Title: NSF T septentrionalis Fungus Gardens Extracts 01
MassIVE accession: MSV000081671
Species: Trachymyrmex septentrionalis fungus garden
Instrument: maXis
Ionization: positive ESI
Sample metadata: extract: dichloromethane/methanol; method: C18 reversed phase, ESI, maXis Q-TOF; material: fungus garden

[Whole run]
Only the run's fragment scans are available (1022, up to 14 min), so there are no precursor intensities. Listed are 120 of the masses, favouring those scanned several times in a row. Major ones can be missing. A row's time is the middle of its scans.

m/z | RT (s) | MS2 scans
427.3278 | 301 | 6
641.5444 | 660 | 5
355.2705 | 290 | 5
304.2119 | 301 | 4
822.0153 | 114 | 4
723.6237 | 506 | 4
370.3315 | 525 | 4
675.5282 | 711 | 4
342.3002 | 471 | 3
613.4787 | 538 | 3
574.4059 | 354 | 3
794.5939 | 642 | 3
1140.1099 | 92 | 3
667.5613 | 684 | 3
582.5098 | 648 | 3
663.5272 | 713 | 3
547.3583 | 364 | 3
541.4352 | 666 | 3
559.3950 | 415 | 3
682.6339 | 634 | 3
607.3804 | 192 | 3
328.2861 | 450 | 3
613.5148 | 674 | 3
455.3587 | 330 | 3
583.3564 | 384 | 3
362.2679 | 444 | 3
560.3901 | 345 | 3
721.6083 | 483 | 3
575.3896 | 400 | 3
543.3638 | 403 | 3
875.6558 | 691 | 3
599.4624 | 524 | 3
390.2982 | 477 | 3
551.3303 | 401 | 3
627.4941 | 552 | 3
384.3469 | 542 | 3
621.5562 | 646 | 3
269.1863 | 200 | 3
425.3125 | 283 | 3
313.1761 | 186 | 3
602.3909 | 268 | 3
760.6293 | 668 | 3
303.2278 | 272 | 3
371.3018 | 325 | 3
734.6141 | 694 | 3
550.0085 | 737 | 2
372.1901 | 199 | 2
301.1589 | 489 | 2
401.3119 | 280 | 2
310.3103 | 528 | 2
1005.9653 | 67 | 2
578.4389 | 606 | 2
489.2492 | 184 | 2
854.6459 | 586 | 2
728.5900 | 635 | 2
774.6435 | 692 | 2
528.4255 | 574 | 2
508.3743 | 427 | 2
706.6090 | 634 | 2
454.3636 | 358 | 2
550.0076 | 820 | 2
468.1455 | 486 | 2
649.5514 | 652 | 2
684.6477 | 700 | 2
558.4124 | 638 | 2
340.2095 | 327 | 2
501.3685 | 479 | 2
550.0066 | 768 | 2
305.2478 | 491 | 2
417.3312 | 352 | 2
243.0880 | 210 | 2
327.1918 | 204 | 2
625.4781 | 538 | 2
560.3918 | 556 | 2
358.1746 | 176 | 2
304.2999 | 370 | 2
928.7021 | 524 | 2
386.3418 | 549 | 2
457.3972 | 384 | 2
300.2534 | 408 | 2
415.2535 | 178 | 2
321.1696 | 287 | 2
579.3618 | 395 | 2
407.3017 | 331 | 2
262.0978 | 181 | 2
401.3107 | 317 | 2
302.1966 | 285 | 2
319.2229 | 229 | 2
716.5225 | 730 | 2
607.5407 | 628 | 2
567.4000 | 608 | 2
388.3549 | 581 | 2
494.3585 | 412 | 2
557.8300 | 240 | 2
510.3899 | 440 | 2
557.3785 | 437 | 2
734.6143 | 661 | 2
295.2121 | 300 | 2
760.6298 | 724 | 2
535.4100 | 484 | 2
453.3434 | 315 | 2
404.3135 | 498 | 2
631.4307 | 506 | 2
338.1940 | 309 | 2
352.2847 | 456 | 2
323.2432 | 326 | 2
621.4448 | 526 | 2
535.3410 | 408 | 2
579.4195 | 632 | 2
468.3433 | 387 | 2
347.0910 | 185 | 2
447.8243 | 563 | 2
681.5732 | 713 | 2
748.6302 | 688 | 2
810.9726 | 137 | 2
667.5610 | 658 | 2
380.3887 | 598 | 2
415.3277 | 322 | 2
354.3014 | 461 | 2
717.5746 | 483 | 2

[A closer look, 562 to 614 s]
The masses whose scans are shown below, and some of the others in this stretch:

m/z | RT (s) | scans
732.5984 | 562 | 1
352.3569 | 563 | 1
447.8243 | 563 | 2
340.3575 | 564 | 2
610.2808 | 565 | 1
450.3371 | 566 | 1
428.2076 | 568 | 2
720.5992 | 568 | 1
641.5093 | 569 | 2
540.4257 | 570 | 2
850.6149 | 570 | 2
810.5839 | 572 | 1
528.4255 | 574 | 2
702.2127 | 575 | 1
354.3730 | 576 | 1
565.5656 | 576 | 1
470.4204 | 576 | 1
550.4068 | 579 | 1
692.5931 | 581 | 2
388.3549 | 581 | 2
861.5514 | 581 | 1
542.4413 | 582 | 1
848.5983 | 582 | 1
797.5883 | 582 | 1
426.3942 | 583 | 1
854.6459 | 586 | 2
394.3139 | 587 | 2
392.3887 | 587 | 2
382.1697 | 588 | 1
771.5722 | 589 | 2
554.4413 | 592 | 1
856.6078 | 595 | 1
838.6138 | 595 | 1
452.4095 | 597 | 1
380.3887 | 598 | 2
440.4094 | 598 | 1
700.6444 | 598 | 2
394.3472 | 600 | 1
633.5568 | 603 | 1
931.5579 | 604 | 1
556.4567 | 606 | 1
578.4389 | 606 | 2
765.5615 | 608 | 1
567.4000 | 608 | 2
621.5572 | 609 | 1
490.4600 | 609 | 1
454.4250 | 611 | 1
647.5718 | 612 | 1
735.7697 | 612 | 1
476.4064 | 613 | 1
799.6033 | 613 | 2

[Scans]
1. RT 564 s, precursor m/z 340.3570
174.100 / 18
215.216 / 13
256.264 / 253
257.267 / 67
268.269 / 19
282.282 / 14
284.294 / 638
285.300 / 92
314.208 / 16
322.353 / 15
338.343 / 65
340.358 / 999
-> Ion formula probably C22H46NO+. This spectrum alone may not be enough to confirm it.
Fragment ions: 256.264 C16H34NO+ (loss of C6H12); 284.294 C18H38NO+ (loss of C4H8); 340.358 C22H46NO+ (precursor)

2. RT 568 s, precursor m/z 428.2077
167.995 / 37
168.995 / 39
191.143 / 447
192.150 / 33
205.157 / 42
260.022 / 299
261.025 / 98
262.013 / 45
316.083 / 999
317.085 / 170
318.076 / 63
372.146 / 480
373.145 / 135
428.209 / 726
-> Likely formula C25H33NOS2 ([M+H]+, ion C25H34NOS2+). Class: Benzothiazoles.
Fragment ions: 191.143 C13H19O+; 316.083 C17H18NOS2+ (loss of C8H16); 372.146 C21H26NOS2+ (loss of C4H8); 428.209 C25H34NOS2+ (precursor)

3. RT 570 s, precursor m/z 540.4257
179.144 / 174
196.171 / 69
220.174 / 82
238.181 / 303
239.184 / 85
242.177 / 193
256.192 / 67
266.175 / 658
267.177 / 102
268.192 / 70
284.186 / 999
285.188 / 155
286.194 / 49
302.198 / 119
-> Likely formula C31H57NO6 ([M+H]+, ion C31H58NO6+). Class: Carboxylic acids and derivatives.
Fragment ions: 238.181 C14H24NO2+; 266.175 C15H24NO3+; 284.186 C15H26NO4+

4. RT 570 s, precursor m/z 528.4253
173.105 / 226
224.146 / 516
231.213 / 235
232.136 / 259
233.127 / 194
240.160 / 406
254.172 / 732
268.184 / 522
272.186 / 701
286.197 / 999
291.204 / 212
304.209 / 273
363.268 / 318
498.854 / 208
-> Ion formula probably C30H58NO6+. Much of the strong signal is not assigned to this ion.

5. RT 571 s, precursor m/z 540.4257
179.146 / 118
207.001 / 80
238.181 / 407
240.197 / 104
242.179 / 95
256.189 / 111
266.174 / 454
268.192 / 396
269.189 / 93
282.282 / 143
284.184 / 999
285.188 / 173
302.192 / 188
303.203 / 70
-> Ion formula probably C31H58NO6+.
Fragment ions: 256.189 C14H26NO3+; 266.174 C15H24NO3+; 268.192 C15H26NO3+; 269.189 C19H25O+; 284.184 C15H26NO4+

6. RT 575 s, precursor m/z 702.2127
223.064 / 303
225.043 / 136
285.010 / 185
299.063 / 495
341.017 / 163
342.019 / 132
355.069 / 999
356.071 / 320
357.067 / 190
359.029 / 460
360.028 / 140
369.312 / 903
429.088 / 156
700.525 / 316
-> Reads as siloxane background ion.

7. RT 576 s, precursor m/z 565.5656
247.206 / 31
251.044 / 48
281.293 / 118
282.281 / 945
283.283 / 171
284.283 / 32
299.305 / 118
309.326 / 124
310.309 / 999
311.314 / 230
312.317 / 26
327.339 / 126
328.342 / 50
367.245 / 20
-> Ion formula C36H73N2O2+; adduct and structure open. This scan alone may not settle the call.

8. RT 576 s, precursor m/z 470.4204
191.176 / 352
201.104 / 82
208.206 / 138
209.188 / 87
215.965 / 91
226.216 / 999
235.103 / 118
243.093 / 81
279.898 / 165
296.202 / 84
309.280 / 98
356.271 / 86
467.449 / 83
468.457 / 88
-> Ion formula C28H56NO4+; adduct and structure open.
Fragment ions: 208.206 C14H26N+; 226.216 C14H28NO+

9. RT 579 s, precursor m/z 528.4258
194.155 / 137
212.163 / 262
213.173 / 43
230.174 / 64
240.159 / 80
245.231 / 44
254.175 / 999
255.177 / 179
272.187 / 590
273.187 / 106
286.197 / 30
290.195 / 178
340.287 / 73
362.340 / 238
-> Ion formula probably C30H58NO6+.
Fragment ions: 194.155 C12H20NO+; 212.163 C12H22NO2+; 230.174 C12H24NO3+; 240.159 C13H22NO3+; 254.175 C14H24NO3+; 272.187 C14H26NO4+; 290.195 C14H28NO5+; 362.340 C24H44NO+ (loss of C6H14O5)

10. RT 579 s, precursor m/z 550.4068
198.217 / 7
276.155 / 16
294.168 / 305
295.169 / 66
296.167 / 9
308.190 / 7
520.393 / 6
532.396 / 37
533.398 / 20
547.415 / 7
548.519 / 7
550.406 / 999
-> Neutral losses: H2O to 532.396. Ranked ion formulas (unconfirmed): C27H56N3O8+, score 0.13.

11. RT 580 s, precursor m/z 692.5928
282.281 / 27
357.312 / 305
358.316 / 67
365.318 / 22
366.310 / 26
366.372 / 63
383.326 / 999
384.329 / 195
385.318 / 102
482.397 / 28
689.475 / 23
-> Ion formula probably C41H78N3O5+. This ion alone may not settle the call.
Fragment ions: 357.312 C20H41N2O3+; 366.372 C24H48NO+; 383.326 C22H43N2O3+

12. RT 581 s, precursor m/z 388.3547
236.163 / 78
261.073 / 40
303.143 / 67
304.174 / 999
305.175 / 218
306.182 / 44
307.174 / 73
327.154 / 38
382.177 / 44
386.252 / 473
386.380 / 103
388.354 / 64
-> Ion formula probably C26H46NO+. This scan alone may not settle the call. Much of the strong signal is not assigned to this ion.

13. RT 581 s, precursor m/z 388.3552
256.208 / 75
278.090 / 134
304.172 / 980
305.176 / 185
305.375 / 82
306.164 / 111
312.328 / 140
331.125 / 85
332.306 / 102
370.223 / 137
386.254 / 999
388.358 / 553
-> Ion formula probably C26H46NO+. This scan alone may not settle the call. Much of the strong signal is not assigned to this ion.

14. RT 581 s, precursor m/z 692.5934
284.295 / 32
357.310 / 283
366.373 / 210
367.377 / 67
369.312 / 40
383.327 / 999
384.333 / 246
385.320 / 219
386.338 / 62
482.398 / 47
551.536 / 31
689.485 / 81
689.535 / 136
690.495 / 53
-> Ranked ion formulas (unconfirmed): C41H78N3O5+, score 0.47.

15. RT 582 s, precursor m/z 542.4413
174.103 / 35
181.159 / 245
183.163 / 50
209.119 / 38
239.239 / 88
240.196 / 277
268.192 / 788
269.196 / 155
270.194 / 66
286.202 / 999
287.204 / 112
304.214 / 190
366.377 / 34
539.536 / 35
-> Likely formula C31H59NO6 ([M+H]+, ion C31H60NO6+). Class: Carboxylic acids and derivatives.
Fragment ions: 181.159 C12H21O+; 240.196 C14H26NO2+; 268.192 C15H26NO3+; 286.202 C15H28NO4+
Ranked candidates for C31H59NO6 [M+H]+: 0.12 CCCCCCCCCCCCCCCC(=O)OC(CCCCCCCCC)CC(=O)NC(CO)C(=O)O (in silico); 0.88 other

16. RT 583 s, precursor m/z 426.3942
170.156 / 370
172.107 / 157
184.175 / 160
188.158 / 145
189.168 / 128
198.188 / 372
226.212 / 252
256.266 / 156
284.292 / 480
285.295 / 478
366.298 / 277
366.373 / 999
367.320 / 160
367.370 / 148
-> Ion formula probably C26H52NO3+. Much of the strong signal is not assigned to this ion.

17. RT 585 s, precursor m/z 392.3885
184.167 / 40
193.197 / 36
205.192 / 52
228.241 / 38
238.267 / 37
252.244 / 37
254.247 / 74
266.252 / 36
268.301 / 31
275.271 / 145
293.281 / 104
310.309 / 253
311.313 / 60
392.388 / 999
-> Ion formula probably C26H50NO+.

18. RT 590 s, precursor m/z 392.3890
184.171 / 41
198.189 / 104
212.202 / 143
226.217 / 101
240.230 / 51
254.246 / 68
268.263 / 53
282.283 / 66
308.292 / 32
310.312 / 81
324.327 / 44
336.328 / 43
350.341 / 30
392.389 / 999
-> Ion formula probably C26H50NO+.

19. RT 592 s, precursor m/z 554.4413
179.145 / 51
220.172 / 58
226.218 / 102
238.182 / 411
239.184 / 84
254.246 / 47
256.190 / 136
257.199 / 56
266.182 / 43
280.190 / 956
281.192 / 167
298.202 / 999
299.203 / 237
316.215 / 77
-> Ion formula probably C32H60NO6+.
Fragment ions: 256.190 C14H26NO3+; 280.190 C16H26NO3+; 298.202 C16H28NO4+

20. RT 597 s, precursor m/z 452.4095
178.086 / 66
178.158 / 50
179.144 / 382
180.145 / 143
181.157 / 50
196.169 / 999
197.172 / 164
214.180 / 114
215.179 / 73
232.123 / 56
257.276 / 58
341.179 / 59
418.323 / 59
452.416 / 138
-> Probably Cer 28:2;O2, C28H53NO3, as [M+H]+.
Fragment ions: 178.158 C12H20N+; 179.144 C12H19O+; 196.169 C12H22NO+; 214.180 C12H24NO2+; 215.179 C16H23+

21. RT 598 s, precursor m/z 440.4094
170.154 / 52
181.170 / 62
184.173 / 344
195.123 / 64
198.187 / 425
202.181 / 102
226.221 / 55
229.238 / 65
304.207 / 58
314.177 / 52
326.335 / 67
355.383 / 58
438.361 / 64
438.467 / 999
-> Ion formula probably C27H54NO3+. Much of the strong signal is not assigned to this ion.

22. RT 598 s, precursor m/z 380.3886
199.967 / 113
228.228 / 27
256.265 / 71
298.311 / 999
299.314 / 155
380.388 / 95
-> Likely formula C25H49NO ([M+H]+, ion C25H50NO+).
Fragment ions: 298.311 C19H40NO+ (loss of C6H10); 380.388 C25H50NO+ (precursor)

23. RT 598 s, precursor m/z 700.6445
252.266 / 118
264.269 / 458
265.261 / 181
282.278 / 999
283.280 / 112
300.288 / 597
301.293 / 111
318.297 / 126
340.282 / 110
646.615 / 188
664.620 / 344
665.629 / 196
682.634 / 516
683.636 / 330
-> Likely formula C42H85NO6 ([M+H]+, ion C42H86NO6+). Class: Sphingolipids.
Fragment ions: 264.269 C18H34N+; 282.278 C18H36NO+; 300.288 C18H38NO2+; 646.615 C42H80NO3+ (loss of 3 H2O); 664.620 C42H82NO4+ (loss of 2 H2O); 682.634 C42H84NO5+ (loss of H2O)

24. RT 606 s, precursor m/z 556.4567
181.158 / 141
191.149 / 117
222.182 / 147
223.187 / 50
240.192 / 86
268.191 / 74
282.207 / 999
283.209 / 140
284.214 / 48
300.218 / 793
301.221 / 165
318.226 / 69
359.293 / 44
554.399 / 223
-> Likely formula C32H61NO6 ([M+H]+, ion C32H62NO6+).
Fragment ions: 181.158 C12H21O+; 268.191 C15H26NO3+; 282.207 C16H28NO3+; 300.218 C16H30NO4+

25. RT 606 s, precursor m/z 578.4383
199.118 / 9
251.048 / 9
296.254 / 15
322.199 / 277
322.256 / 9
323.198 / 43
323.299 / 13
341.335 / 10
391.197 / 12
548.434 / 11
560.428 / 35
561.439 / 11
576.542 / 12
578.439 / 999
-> Elutes with scan 24, and the two masses fit one molecule, C32H61NO6, as [M+H]+ there and [M+Na]+ here. The ion is then C32H61NNaO6+.
Fragment ions: 322.199 C16H29NNaO4+; 560.428 C32H59NNaO5+ (loss of H2O); 578.439 C32H61NNaO6+ (precursor)

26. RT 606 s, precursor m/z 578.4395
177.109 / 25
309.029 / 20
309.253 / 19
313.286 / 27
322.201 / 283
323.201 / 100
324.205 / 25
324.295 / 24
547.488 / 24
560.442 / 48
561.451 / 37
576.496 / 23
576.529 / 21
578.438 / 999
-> Elutes with scan 24, and together they fit one molecule, C32H61NO6, as [M+H]+ there and [M+Na]+ here. The ion is then C32H61NNaO6+.

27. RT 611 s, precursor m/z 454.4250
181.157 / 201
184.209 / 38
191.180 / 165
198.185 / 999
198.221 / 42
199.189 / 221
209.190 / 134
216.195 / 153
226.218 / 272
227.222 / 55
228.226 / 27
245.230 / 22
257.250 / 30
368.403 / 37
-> Ion formula C28H56NO3+; adduct and structure open. This scan alone may not settle the call.
Fragment ions: 191.180 C14H23+; 198.185 C12H24NO+; 198.221 C13H28N+; 209.190 C14H25O+; 216.195 C12H26NO2+

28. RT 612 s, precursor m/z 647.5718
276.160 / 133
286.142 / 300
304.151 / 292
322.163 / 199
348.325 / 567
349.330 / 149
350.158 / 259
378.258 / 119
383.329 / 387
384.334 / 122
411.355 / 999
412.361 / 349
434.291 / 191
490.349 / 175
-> Ion formula probably C40H75N2O4+.

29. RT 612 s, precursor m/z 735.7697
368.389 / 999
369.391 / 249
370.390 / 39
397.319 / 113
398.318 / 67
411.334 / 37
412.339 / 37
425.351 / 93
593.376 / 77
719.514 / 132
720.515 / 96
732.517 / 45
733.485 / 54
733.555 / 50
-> Possibly a dimer of the ion at 368.389. Ranked ion formulas (unconfirmed): C48H99N2O2+, score 0.11.

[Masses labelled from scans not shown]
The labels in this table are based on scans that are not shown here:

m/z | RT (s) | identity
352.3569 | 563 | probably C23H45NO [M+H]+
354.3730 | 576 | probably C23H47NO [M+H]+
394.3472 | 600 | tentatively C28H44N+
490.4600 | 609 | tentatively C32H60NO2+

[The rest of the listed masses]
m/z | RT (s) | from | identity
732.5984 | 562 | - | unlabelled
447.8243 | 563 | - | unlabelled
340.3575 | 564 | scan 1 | tentatively C22H46NO+
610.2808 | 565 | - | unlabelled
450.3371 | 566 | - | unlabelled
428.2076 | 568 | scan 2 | probably C25H33NOS2 [M+H]+
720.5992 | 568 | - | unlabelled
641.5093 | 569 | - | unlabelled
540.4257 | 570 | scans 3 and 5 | probably C31H57NO6 [M+H]+
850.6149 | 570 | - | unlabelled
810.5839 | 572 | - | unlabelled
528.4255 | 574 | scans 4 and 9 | tentatively C30H58NO6+ (the spectrum may be mixed)
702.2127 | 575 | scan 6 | probably a siloxane background ion
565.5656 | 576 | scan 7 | probably C36H73N2O2+
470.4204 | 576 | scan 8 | C28H56NO4+
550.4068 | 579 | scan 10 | unlabelled
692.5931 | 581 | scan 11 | tentatively C41H78N3O5+
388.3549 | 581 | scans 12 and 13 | tentatively C26H46NO+ (the spectrum may be mixed)
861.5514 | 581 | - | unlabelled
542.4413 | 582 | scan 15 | probably C31H59NO6 [M+H]+
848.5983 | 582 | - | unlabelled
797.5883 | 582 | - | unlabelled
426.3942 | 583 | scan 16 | tentatively C26H52NO3+ (the spectrum may be mixed)
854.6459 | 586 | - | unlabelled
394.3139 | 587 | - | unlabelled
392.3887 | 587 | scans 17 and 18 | tentatively C26H50NO+
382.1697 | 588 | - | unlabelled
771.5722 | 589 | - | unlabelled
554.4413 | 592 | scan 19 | tentatively C32H60NO6+
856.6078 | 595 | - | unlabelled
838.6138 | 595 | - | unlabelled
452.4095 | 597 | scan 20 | likely Cer 28:2;O2, C28H53NO3 [M+H]+
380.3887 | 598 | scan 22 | probably C25H49NO [M+H]+
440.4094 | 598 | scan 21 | tentatively C27H54NO3+ (the spectrum may be mixed)
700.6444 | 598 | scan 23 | probably C42H85NO6 [M+H]+
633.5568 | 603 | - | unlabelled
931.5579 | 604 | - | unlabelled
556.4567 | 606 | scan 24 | probably C32H61NO6 [M+H]+
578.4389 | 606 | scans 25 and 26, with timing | probably [M+Na]+ of the molecule that gives 556.4567 (C32H61NO6)
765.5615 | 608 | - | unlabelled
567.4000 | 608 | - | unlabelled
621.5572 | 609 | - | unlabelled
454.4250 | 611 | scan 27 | probably C28H56NO3+
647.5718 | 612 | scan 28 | tentatively C40H75N2O4+
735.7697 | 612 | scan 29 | unlabelled
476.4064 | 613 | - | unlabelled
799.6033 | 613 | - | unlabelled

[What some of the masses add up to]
- At 606 s, 2 masses probably come from one molecule, C32H61NO6: 556.4567 [M+H]+ and 578.4389 [M+Na]+.